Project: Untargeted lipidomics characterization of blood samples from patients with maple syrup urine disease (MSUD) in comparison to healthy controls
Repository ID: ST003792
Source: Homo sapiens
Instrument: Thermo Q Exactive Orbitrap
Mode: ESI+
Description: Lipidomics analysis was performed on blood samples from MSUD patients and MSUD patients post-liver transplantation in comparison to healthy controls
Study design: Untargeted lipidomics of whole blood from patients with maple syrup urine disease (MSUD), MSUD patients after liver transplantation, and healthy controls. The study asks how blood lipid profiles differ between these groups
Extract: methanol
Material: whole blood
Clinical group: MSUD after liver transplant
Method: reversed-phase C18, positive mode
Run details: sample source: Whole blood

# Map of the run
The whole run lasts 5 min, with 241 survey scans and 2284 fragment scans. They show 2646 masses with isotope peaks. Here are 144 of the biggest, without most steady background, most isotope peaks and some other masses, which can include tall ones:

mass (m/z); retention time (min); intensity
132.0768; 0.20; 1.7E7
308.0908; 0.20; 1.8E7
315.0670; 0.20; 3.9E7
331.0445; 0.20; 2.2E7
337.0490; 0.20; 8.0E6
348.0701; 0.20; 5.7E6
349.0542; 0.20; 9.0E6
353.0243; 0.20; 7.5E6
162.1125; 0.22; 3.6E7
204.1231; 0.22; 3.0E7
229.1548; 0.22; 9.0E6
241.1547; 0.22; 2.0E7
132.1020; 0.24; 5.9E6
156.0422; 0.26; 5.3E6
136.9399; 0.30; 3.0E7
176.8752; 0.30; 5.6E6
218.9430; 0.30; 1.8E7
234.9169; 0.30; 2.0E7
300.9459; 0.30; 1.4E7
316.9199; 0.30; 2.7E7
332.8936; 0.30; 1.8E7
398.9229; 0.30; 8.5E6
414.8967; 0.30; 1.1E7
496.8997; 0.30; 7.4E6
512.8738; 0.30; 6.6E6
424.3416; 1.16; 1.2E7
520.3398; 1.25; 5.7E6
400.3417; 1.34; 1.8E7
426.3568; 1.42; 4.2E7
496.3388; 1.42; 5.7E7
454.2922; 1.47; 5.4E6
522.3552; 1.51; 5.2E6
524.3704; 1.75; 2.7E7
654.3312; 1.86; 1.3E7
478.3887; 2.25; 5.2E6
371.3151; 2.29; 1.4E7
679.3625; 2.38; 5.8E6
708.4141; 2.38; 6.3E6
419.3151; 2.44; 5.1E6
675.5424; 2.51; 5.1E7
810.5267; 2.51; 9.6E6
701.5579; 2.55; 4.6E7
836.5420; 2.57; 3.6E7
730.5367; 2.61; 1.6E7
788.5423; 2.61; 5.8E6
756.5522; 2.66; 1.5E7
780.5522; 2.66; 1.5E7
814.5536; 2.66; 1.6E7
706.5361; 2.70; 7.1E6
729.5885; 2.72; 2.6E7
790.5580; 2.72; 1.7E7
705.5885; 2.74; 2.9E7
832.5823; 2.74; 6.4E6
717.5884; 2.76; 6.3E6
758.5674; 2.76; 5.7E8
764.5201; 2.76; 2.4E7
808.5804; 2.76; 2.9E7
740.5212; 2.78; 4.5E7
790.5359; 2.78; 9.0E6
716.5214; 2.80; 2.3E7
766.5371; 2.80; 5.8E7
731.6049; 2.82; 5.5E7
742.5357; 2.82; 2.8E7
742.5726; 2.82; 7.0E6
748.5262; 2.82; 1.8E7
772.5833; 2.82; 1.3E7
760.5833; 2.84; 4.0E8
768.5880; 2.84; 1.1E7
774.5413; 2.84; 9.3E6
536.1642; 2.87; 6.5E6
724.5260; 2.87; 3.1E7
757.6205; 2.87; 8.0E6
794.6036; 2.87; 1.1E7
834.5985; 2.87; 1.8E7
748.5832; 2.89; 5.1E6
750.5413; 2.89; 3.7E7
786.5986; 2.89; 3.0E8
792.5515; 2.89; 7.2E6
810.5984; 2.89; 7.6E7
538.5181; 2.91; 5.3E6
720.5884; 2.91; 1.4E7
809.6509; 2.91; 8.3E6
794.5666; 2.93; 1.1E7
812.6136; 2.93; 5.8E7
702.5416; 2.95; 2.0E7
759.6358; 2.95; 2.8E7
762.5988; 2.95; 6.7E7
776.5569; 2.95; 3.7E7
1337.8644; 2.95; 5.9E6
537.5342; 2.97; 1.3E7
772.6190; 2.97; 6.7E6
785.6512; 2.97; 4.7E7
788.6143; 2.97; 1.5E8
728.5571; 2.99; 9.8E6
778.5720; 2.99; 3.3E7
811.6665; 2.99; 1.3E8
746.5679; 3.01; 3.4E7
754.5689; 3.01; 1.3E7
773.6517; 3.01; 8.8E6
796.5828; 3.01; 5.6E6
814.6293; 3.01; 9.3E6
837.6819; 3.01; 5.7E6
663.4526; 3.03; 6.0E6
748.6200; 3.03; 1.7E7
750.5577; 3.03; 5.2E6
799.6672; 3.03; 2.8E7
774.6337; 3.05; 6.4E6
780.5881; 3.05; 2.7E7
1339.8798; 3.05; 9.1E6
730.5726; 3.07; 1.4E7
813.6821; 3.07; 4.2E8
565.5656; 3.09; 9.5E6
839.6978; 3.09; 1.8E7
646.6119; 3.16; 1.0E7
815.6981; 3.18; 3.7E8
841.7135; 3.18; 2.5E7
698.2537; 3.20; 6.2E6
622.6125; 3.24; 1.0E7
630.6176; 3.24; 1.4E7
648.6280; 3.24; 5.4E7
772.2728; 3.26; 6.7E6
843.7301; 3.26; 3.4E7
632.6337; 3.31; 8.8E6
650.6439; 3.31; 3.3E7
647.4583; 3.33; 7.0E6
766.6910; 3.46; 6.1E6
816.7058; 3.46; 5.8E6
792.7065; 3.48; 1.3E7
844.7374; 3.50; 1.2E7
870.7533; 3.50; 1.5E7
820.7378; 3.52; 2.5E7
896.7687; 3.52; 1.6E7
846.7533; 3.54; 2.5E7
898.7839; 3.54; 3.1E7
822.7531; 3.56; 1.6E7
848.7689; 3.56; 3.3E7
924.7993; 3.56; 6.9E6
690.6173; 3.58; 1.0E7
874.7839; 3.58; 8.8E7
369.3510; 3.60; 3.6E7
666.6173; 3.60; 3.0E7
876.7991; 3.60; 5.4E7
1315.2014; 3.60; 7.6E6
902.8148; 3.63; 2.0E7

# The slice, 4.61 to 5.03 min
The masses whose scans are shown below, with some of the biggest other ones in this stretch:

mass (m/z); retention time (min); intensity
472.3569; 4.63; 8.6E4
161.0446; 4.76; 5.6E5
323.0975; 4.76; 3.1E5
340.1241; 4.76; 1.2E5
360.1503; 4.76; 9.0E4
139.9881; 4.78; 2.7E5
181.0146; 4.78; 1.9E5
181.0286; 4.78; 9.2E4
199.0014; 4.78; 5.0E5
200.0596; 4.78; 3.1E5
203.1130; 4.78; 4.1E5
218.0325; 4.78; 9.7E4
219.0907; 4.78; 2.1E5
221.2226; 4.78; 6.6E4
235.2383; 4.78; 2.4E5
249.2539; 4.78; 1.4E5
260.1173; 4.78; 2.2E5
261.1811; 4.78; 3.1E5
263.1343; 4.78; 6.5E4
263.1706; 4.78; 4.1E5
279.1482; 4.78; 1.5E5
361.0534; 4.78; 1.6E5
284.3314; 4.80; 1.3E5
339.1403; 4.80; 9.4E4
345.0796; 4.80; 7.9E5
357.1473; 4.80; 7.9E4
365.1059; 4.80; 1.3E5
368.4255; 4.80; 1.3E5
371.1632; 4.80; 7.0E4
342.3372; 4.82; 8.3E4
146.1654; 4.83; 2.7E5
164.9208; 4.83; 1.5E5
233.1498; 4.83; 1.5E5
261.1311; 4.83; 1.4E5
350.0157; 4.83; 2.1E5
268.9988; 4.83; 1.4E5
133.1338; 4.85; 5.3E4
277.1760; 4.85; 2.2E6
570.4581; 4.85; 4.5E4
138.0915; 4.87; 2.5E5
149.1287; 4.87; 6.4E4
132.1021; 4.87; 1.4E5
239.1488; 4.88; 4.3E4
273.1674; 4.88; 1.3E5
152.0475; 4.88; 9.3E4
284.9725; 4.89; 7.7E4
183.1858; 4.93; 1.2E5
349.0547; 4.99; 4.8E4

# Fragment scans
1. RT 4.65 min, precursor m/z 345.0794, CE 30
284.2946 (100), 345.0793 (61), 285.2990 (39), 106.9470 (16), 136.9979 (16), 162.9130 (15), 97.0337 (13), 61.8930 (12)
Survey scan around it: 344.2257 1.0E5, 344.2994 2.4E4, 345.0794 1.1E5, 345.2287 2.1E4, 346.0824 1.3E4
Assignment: Tentative composition C12H18NaO10+. Another ion of the same compound would help confirm this. Some main peaks are unassigned, so the spectrum may be mixed.

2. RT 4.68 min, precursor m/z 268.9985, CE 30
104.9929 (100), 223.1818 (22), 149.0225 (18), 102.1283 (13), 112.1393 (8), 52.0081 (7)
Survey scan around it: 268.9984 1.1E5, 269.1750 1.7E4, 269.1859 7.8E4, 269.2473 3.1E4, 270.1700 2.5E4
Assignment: Reads as salt cluster ion (C6H9O6Na4+). A better scan would help confirm this. (p = 0.95) The spectrum may be mixed.

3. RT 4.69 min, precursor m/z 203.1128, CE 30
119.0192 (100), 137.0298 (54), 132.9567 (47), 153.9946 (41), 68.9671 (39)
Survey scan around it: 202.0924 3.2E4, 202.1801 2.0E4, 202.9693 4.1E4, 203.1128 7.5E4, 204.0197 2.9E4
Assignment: Reads as magnesium adduct ion (MgC8H19O4+). A better scan would help confirm this. (p = 0.78) The spectrum may be mixed.

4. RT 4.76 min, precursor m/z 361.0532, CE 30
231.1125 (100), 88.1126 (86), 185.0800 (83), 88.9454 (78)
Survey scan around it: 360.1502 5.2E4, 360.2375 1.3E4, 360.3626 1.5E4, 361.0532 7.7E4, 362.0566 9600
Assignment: Tentative composition C12H18KO10+. Another ion of the same compound would help confirm this. Some main peaks are unassigned, so the spectrum may be mixed.

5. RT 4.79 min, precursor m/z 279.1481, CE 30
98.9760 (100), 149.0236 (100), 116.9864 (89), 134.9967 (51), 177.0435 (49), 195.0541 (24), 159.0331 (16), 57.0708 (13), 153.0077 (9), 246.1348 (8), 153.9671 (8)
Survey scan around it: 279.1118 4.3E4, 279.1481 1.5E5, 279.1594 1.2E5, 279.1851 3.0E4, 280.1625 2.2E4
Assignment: Reads as calcium adduct ion (CaC11H27O5+). (p = 0.89) The spectrum may be mixed.

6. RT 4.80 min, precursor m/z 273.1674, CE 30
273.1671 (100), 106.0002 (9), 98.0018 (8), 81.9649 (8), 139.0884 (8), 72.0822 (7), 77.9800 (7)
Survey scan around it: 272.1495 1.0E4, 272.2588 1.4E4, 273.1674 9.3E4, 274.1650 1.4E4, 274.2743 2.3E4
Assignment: Tentative composition C12H26NaO5+. Another ion of the same compound would help confirm this.

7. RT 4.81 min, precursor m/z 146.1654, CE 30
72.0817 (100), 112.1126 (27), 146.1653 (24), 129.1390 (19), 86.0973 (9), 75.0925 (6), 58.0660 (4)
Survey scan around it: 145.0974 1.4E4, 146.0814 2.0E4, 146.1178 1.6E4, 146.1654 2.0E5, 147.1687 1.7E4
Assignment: Putatively spermidine (C7H19N3, [M+H]+): NCCCCNCCCN.
Peak assignments:
- 146.1653 C7H20N3+ (precursor)
- 129.1390 C7H17N2+
- 75.0925 C3H11N2+
- 72.0817 C4H10N+ (piece *CCCCN)
- 58.0660 C3H8N+

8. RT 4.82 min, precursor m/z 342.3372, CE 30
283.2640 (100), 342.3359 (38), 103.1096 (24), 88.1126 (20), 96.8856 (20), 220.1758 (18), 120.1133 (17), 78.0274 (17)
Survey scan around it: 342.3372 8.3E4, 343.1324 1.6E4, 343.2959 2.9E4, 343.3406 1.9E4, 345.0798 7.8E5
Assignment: Ion formula C21H44NO2+; adduct and structure open. A better scan would help confirm this. (p = 0.91).
Ranked candidates for C21H44NO2 [M]+:
- hexadecanoylcholine, CCCCCCCCCCCCCCCC(=O)OCC[N+](C)(C)C 18%
- none of these 82%
Peak assignments:
- 342.3359 C21H44NO2+ (precursor)
- 283.2640 C18H35O2+
- 88.1126 C5H14N+

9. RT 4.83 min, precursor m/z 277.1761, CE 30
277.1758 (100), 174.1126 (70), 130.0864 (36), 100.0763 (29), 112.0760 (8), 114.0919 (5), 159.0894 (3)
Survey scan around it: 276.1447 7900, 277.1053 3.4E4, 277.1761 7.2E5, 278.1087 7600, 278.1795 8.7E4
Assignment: Tentative composition C12H25N2O5+. (p = 0.81).
Peak assignments:
- 277.1758 C12H25N2O5+ (precursor)
- 174.1126 C8H16NO3+
- 130.0864 C6H12NO2+
- 114.0919 C6H12NO+
- 112.0760 C6H10NO+
- 100.0763 C5H10NO+

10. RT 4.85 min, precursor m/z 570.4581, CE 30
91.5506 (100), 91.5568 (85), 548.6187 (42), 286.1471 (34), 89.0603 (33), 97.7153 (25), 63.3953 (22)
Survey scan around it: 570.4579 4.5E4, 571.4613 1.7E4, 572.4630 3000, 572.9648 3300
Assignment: Ion formula C29H64NO9+; adduct and structure open. A better scan would help confirm this. Some main peaks are unassigned, so the spectrum may be mixed.

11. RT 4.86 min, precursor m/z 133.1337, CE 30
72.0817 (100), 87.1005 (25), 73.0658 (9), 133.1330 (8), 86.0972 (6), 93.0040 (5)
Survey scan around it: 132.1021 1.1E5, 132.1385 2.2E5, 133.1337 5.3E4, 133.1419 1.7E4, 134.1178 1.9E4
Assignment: Likely formula C6H16N2O ([M+H]+, ion C6H17N2O+). (p = 0.91).
Peak assignments:
- 133.1330 C6H17N2O+ (precursor)
- 86.0972 C5H12N+
- 73.0658 C4H9O+
- 72.0817 C4H10N+

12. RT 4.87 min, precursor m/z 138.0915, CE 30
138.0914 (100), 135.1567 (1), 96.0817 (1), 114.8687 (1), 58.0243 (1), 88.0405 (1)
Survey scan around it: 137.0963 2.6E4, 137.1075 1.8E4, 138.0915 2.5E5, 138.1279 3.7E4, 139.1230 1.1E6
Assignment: Tentative composition C8H12NO+.

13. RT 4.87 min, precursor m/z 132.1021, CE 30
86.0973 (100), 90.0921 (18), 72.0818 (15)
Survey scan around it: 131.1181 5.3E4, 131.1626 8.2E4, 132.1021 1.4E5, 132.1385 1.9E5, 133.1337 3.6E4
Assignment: Likely formula C6H13NO2 ([M+H]+, ion C6H14NO2+). (p = 1.00). Likely class: Carboxylic acids and derivatives.
Ranked candidates for C6H13NO2 [M+H]+:
- Leucine, CC(C)CC(N)C(=O)O 17%
- Isoleucine, CCC(C)C(N)C(=O)O 15%
- none of these 68%
Peak assignments:
- 90.0921 C4H12NO+
- 86.0973 C5H12N+
- 72.0818 C4H10N+

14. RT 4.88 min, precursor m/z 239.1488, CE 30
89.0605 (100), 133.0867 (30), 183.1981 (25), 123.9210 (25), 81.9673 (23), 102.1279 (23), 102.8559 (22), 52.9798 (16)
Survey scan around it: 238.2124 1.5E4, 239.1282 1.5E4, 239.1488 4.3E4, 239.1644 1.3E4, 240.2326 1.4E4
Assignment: [M+H]+ of C10H22O6; best candidate, uncertain: pentaethylene glycol, OCCOCCOCCOCCOCCO. Some main peaks are unassigned, so the spectrum may be mixed. The spectrum may be mixed.

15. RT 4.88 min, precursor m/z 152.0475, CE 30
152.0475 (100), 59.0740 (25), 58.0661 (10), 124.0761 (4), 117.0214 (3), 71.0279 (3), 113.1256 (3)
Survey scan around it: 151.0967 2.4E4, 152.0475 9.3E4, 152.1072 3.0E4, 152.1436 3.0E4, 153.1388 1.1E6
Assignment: Tentative composition C6H11KNO+. Another ion of the same compound would help confirm this. (p = 0.69).
Peak assignments:
- 152.0475 C6H11KNO+ (precursor)
- 58.0661 C3H8N+

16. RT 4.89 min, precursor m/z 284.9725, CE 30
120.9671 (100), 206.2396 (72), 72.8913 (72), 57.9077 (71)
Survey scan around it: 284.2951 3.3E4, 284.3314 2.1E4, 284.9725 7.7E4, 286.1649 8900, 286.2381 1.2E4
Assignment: Reads as inorganic or metal-containing ion. (p = 0.65)

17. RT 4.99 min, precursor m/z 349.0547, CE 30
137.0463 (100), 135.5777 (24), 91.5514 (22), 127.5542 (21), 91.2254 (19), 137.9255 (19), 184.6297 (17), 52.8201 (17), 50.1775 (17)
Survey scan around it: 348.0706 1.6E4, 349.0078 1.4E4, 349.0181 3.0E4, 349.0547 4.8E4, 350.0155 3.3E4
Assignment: Tentative composition C10H14N4O8P+. A better scan would help confirm this. Some main peaks are unassigned, so the spectrum may be mixed. The spectrum may be mixed.

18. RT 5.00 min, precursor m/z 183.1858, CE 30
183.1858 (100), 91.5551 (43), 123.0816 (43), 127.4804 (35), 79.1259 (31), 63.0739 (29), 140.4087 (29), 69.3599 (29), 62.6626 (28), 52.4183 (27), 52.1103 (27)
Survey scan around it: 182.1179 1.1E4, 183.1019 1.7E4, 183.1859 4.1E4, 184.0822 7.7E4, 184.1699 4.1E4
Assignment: Ion formula C11H23N2+; adduct and structure open. A better scan would help confirm this. Some main peaks are unassigned, so the spectrum may be mixed. The spectrum may be mixed.

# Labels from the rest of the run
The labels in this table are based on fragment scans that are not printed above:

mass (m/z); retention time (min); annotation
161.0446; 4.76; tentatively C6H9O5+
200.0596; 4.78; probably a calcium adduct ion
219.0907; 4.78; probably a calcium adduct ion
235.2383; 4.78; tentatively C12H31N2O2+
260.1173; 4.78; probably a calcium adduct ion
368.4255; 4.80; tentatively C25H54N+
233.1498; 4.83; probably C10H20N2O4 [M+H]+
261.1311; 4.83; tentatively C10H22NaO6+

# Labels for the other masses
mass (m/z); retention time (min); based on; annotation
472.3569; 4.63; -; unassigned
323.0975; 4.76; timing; probably [M+H]+ of the molecule that gives 361.0534 (tentatively C12H18O10)
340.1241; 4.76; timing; probably [M+NH4]+ of the molecule that gives 361.0534 (tentatively C12H18O10)
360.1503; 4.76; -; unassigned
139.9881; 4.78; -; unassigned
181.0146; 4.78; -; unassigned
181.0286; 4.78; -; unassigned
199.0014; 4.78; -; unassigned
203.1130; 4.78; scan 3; probably a magnesium adduct ion
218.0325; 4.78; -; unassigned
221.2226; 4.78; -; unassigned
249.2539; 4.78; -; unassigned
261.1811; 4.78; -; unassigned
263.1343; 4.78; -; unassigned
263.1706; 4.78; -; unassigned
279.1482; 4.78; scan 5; probably a calcium adduct ion
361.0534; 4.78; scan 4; tentatively C12H18KO10+ (the spectrum may be mixed), which with 323.0975, 345.0796 and 340.1241 fits [M+K]+ of C12H18O10
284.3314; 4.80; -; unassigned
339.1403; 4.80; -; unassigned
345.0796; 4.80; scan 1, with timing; probably [M+Na]+ of the molecule that gives 361.0534 (tentatively C12H18O10)
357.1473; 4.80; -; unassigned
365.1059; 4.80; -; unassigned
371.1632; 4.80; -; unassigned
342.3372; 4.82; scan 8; probably C21H44NO2+
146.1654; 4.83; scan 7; putatively spermidine, C7H19N3 [M+H]+
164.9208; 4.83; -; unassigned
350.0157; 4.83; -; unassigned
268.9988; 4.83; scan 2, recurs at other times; probably a salt cluster ion (perhaps background, or a peak's tail)
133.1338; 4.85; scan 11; probably C6H16N2O [M+H]+
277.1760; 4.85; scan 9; tentatively C12H25N2O5+
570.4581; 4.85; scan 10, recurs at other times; probably C29H64NO9+ (the spectrum may be mixed) (perhaps background, or a peak's tail)
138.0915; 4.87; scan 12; tentatively C8H12NO+
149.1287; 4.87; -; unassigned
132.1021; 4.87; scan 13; probably C6H13NO2 [M+H]+
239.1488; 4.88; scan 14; tentatively pentaethylene glycol, C10H22O6 [M+H]+ (the spectrum may be mixed), usually a lab contaminant
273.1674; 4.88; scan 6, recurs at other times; tentatively C12H26NaO5+ (perhaps background, or a peak's tail)
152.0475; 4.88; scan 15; tentatively C6H11KNO+
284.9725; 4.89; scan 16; probably an inorganic or metal-containing ion
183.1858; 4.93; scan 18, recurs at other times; probably C11H23N2+ (the spectrum may be mixed) (perhaps background, or a peak's tail)
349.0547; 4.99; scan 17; tentatively C10H14N4O8P+ (the spectrum may be mixed)

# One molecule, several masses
- At 4.78 min, 4 masses probably come from one molecule, C12H18O10: 361.0534 [M+K]+, 323.0975 [M+H]+, 345.0796 [M+Na]+ and 340.1241 [M+NH4]+.